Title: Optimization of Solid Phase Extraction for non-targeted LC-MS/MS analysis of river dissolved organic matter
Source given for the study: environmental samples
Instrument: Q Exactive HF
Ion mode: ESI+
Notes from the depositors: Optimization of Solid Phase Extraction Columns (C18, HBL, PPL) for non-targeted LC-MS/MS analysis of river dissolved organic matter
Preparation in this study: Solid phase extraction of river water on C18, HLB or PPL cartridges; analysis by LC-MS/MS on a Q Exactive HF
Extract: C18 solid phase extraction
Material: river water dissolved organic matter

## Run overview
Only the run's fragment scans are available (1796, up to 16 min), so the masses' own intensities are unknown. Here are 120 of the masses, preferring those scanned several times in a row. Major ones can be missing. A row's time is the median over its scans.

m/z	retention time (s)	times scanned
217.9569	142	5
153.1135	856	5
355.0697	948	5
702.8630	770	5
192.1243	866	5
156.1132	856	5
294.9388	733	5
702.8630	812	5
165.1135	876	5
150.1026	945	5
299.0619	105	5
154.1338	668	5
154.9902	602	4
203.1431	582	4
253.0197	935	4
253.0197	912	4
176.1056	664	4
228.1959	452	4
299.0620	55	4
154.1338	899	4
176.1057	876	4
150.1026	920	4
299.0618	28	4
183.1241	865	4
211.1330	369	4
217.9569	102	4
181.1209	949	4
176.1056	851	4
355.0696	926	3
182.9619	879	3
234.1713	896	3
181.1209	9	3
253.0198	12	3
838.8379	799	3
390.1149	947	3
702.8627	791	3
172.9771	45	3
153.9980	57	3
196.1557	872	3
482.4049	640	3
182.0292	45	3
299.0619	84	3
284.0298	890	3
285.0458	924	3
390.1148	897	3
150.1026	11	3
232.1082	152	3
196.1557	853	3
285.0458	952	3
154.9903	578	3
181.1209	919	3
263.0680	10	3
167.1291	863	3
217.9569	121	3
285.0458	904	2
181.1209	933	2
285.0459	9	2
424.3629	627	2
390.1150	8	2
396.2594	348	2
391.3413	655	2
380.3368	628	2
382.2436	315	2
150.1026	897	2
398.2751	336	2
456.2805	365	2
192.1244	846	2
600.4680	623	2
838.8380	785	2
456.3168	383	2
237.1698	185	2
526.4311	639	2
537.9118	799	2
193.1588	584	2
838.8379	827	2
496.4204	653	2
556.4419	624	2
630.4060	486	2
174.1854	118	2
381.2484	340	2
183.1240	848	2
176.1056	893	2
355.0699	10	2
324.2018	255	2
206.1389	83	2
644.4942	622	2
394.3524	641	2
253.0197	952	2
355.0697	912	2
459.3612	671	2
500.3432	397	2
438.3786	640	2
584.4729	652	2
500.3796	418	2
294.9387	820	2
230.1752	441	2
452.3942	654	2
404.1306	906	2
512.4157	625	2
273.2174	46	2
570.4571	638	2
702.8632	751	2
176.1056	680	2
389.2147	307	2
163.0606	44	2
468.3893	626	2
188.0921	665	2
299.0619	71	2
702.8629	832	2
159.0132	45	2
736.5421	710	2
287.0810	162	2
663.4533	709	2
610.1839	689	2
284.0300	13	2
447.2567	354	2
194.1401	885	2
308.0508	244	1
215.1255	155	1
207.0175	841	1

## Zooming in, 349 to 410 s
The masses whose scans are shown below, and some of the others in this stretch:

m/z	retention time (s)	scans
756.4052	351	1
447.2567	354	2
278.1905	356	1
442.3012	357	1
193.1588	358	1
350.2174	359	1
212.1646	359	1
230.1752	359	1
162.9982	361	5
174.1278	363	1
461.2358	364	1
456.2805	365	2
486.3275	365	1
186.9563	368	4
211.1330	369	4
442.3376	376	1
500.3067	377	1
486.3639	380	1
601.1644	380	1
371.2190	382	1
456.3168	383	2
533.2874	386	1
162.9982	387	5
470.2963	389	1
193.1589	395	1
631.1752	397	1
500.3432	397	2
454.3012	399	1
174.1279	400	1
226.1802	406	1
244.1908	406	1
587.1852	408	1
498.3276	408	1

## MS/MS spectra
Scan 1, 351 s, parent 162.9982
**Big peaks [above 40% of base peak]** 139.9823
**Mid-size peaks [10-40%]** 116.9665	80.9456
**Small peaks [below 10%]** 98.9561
Reads as inorganic or metal-containing ion.

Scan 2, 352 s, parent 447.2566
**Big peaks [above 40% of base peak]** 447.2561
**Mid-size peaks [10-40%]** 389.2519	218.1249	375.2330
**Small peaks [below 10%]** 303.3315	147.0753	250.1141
Composition C20H40NaO9+; not identified further. A better scan would help confirm this.

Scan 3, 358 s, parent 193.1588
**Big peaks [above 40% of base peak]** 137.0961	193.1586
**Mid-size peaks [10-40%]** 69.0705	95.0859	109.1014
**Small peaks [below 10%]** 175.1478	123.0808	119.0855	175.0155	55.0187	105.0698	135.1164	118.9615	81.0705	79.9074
[M+H]+ of C13H20O; best candidate, uncertain: Ionone, CC(=O)C=CC1C(C)=CCCC1(C)C.
Ranked candidates for C13H20O [M+H]+:
  0.54 Ionone, CC(=O)C=CC1C(C)=CCCC1(C)C
  0.06 Cycloionone, CC1=CC=C2C(C)(C)CCCC2(C)O1
  0.40 something else
Assigned peaks:
  55.0187 = C3H3O+
  69.0705 = C5H9+
  81.0705 = C6H9+
  95.0859 = C7H11+ (loss of C6H10O)
  105.0698 = C8H9+ (loss of C5H12O)
  109.1014 = C8H13+ (loss of C5H8O)
  119.0855 = C9H11+ (loss of C4H10O)
  123.0808 = C8H11O+ (loss of C5H10)
  135.1164 = C10H15+ (loss of C3H6O)
  137.0961 = C9H13O+ (loss of C4H8)
  175.1478 = C13H19+ (loss of H2O)
  193.1586 = C13H21O+ precursor

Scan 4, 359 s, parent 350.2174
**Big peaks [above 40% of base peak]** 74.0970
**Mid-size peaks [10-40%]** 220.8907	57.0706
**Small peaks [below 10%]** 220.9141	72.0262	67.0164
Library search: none. Ranked ion formulas (unconfirmed): C16H32NO7+ 0.32. Low-mass fragments fit 74.0970 C4H12N+.

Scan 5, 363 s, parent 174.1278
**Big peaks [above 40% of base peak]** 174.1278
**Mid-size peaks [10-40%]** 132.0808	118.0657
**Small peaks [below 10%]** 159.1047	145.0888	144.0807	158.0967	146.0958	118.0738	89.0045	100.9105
[M+H]+ of C12H15N; probably 2,2,4-Trimethyl-1,2-dihydroquinoline, CC1=CC(C)(C)Nc2ccccc21 or a near isomer. Likely class: Quinolines and derivatives.
Ranked candidates for C12H15N [M+H]+:
  0.47 2,2,4-Trimethyl-1,2-dihydroquinoline, CC1=CC(C)(C)Nc2ccccc21
  0.53 something else
Assigned peaks:
  118.0657 = C8H8N+ (loss of C4H8)
  132.0808 = C9H10N+ (loss of C3H6)
  144.0807 = C10H10N+ (loss of C2H6)
  145.0888 = C10H11N+•
  146.0958 = C10H12N+ (loss of C2H4)
  158.0967 = C11H12N+ (loss of CH4)
  159.1047 = C11H13N+•
  174.1278 = C12H16N+ precursor

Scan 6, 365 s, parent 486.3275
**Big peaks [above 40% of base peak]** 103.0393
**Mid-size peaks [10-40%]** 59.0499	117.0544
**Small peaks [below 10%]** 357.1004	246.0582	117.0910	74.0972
Likely formula C22H44O10 ([M+NH4]+, ion C22H48NO10+). Likely class: Carboxylic acids and derivatives.
Ranked candidates for C22H44O10 [M+NH4]+:
  0.22 COCCOCCOCCOCCOCCOCCOCCOCCC(=O)OC(C)(C)C
  0.07 CCOCCOCCOCCOCCOCCOCCOCCOCC(=O)OC(C)(C)C
  0.03 COCCOCCCOCCOCCOCCOCCOCCOCC(=O)OC(C)(C)C (in silico)
  0.68 something else
Assigned peaks:
  59.0499 = C3H7O+
  103.0393 = C4H7O3+
  117.0544 = C5H9O3+
  117.0910 = C6H13O2+

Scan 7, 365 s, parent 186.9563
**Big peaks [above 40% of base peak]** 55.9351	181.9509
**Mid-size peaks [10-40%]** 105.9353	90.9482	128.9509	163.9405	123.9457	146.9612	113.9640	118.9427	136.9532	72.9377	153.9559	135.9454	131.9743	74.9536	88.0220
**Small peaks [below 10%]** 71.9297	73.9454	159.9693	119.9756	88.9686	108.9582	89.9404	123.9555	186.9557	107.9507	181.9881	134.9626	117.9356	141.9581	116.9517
Reads as inorganic or metal-containing ion.

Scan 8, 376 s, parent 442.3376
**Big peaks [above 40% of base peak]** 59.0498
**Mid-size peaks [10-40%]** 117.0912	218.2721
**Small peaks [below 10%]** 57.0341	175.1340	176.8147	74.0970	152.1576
Likely PPG (7), CC(O)COC(C)COC(C)COC(C)COC(C)COC(C)COC(C)CO (C21H44O8, [M+NH4]+). Likely class: Organooxygen compounds.
Ranked candidates for C21H44O8 [M+NH4]+:
  0.82 PPG (7), CC(O)COC(C)COC(C)COC(C)COC(C)COC(C)COC(C)CO
  0.03 CC(O)COCC(C)OCC(C)OCC(C)OCC(C)OCC(C)OCC(C)O
  0.15 something else
Assigned peaks:
  57.0341 = C3H5O+
  59.0498 = C3H7O+
  117.0912 = C6H13O2+
  175.1340 = C9H19O3+

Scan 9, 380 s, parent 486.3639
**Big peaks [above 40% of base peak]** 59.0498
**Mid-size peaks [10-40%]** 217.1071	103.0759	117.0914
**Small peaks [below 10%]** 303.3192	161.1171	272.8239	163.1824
Likely formula C23H48O9 ([M+NH4]+, ion C23H52NO9+). Likely class: Organooxygen compounds. A better scan would help confirm this.
Ranked candidates for C23H48O9 [M+NH4]+:
  0.08 CC(O)COC(C)COC(C)COC(C)COC(C)COC(C)COC(C)COCCO (in silico)
  0.03 CC(CO)OCC(C)OCC(C)OCC(C)OCC(C)OCC(C)OCC(C)OCCO (in silico)
  0.89 something else
Assigned peaks:
  59.0498 = C3H7O+
  103.0759 = C5H11O2+
  117.0914 = C6H13O2+
  161.1171 = C8H17O3+
  217.1071 = C10H17O5+

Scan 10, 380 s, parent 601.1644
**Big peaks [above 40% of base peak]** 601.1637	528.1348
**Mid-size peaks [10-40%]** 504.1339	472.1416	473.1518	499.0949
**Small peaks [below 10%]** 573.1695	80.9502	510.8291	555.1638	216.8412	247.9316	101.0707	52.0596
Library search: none. Ranked ion formulas (unconfirmed): C32H29N2O8S+ 0.09. Losses from the precursor: CO to 573.1695. Low-mass fragments fit 101.0707 C4H9N2O+.

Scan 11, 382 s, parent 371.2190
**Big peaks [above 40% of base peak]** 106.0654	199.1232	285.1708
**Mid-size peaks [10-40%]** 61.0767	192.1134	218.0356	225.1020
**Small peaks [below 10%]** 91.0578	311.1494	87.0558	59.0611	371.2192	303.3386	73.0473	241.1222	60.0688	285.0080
[M+H]+ of C19H26N6O2; best candidate, uncertain: CN(C)NC(=O)Nc1ccc(Cc2ccc(NC(=O)NN(C)C)cc2)cc1. Likely class: Benzene and substituted derivatives.
Ranked candidates for C19H26N6O2 [M+H]+:
  0.54 CN(C)NC(=O)Nc1ccc(Cc2ccc(NC(=O)NN(C)C)cc2)cc1
  0.05 CN(C)NC(=O)Nc1ccccc1Cc1ccccc1NC(=O)NN(C)C
  0.41 something else
Assigned peaks:
  59.0611 = C2H7N2+
  61.0767 = C2H9N2+
  87.0558 = C3H7N2O+
  106.0654 = C7H8N+
  192.1134 = C10H14N3O+
  199.1232 = C13H15N2+
  225.1020 = C14H13N2O+
  285.1708 = C16H21N4O+ (loss of C3H6N2O)
  371.2192 = C19H27N6O2+ precursor

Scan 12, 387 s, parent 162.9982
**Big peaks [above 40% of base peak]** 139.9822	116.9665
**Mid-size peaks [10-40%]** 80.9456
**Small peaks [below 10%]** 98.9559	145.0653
Reads as inorganic or metal-containing ion.

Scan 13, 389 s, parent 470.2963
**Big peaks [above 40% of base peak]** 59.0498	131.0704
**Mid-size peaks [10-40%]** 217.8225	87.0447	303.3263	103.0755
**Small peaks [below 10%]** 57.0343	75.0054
Likely formula C21H40O10 ([M+NH4]+, ion C21H44NO10+).
Assigned peaks:
  57.0343 = C3H5O+
  59.0498 = C3H7O+
  87.0447 = C4H7O2+
  103.0755 = C5H11O2+
  131.0704 = C6H11O3+

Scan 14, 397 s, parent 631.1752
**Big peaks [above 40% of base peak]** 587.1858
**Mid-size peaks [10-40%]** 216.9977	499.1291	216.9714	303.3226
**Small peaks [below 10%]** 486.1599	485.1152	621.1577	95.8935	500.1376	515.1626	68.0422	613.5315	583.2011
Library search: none. Ranked ion formulas (unconfirmed): C27H32N2NaO14+ 0.48. Losses from the precursor: CO2 to 587.1858.

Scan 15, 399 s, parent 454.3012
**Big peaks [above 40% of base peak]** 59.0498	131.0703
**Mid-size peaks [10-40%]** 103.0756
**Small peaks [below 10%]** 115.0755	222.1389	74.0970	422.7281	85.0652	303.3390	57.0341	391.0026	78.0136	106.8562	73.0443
Tentative composition C21H44NO9+.
Assigned peaks:
  59.0498 = C3H7O+
  103.0756 = C5H11O2+
  115.0755 = C6H11O2+
  131.0703 = C6H11O3+

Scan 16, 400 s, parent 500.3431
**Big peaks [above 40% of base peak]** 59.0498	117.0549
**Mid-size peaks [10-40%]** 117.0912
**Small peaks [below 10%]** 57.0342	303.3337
Likely formula C23H46O10 ([M+NH4]+, ion C23H50NO10+).
Ranked candidates for C23H46O10 [M+NH4]+:
  0.14 CC(O)COC(C)COC(C)COC(C)COC(C)COC(C)COC(C)COCC(=O)O (in silico)
  0.04 CC(CO)OCC(C)OCC(C)OCC(C)OCC(C)OCC(C)OCC(C)OCC(=O)O (in silico)
  0.82 something else
Assigned peaks:
  57.0342 = C3H5O+
  59.0498 = C3H7O+
  117.0549 = C5H9O3+
  117.0912 = C6H13O2+

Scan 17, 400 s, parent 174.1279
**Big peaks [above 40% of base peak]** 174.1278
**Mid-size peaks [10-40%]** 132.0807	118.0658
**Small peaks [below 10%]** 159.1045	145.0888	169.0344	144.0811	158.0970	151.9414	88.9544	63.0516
[M+H]+ of C12H15N; probably 2,2,4-Trimethyl-1,2-dihydroquinoline, CC1=CC(C)(C)Nc2ccccc21 or a near isomer. Likely class: Quinolines and derivatives.
Ranked candidates for C12H15N [M+H]+:
  0.46 2,2,4-Trimethyl-1,2-dihydroquinoline, CC1=CC(C)(C)Nc2ccccc21
  0.54 something else
Assigned peaks:
  118.0658 = C8H8N+ (loss of C4H8)
  132.0807 = C9H10N+ (loss of C3H6)
  144.0811 = C10H10N+ (loss of C2H6)
  145.0888 = C10H11N+•
  158.0970 = C11H12N+ (loss of CH4)
  159.1045 = C11H13N+•
  174.1278 = C12H16N+ precursor

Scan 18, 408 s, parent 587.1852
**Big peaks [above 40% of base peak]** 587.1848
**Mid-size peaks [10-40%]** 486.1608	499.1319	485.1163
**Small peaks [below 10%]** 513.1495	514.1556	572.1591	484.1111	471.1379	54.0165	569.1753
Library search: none. Ranked ion formulas (unconfirmed): C26H32N2NaO12+ 0.51; C32H31N2O7S+ 0.40. Top candidate: [M+Na]+ of C26H32N2O12. If C26H32N2NaO12+: fragment formulas: 499.1319 C22H24N2NaO10+, 486.1608 C21H28NO12+, 485.1163 C21H22N2NaO10+.

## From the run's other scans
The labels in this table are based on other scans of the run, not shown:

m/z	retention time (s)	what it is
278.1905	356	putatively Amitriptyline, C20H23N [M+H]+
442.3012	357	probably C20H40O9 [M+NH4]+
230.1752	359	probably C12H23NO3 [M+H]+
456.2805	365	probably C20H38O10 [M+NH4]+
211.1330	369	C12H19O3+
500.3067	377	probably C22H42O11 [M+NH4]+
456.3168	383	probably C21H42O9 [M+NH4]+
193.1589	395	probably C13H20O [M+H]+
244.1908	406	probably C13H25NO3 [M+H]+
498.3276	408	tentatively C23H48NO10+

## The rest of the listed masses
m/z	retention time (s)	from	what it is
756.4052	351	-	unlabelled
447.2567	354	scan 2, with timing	probably [M+Na]+ of the molecule that gives 442.3012 (C20H40O9)
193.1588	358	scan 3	tentatively Ionone, C13H20O [M+H]+
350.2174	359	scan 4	unlabelled
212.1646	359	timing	probably [M+H-H2O]+ of the molecule that gives 230.1752 (C12H23NO3)
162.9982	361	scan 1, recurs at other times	probably an inorganic or metal-containing ion (perhaps background, or a peak's tail)
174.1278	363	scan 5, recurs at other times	likely 2,2,4-Trimethyl-1,2-dihydroquinoline or an isomer, C12H15N [M+H]+, usually a lab contaminant (perhaps background, or a peak's tail)
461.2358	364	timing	probably [M+Na]+ of the molecule that gives 456.2805 (C20H38O10)
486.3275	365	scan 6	probably C22H44O10 [M+NH4]+
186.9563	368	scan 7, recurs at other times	probably an inorganic or metal-containing ion (perhaps background, or a peak's tail)
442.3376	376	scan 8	likely PPG (7), C21H44O8 [M+NH4]+, usually a lab contaminant
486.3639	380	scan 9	probably C23H48O9 [M+NH4]+
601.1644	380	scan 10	unlabelled
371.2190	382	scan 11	tentatively CN(C)NC(=O)Nc1ccc(Cc2ccc(NC(=O)NN(C)C)cc2)cc1, C19H26N6O2 [M+H]+
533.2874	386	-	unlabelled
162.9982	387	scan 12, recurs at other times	probably an inorganic or metal-containing ion (perhaps background, or a peak's tail)
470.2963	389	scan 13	probably C21H40O10 [M+NH4]+
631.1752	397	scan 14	unlabelled
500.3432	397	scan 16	probably C23H46O10 [M+NH4]+
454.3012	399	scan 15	tentatively C21H44NO9+
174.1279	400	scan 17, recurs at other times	likely 2,2,4-Trimethyl-1,2-dihydroquinoline or an isomer, C12H15N [M+H]+, usually a lab contaminant (perhaps background, or a peak's tail)
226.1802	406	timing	probably [M+H-H2O]+ of the molecule that gives 244.1908 (C13H25NO3)
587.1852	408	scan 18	unlabelled

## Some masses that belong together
- At 357 s, 2 masses probably come from one molecule, C20H40O9: 442.3012 [M+NH4]+ and 447.2567 [M+Na]+.
- At 359 s, 2 masses probably come from one molecule, C12H23NO3: 230.1752 [M+H]+ and 212.1646 [M+H-H2O]+.
- At 365 s, 2 masses probably come from one molecule, C20H38O10: 456.2805 [M+NH4]+ and 461.2358 [M+Na]+.
- At 406 s, 2 masses probably come from one molecule, C13H25NO3: 244.1908 [M+H]+ and 226.1802 [M+H-H2O]+.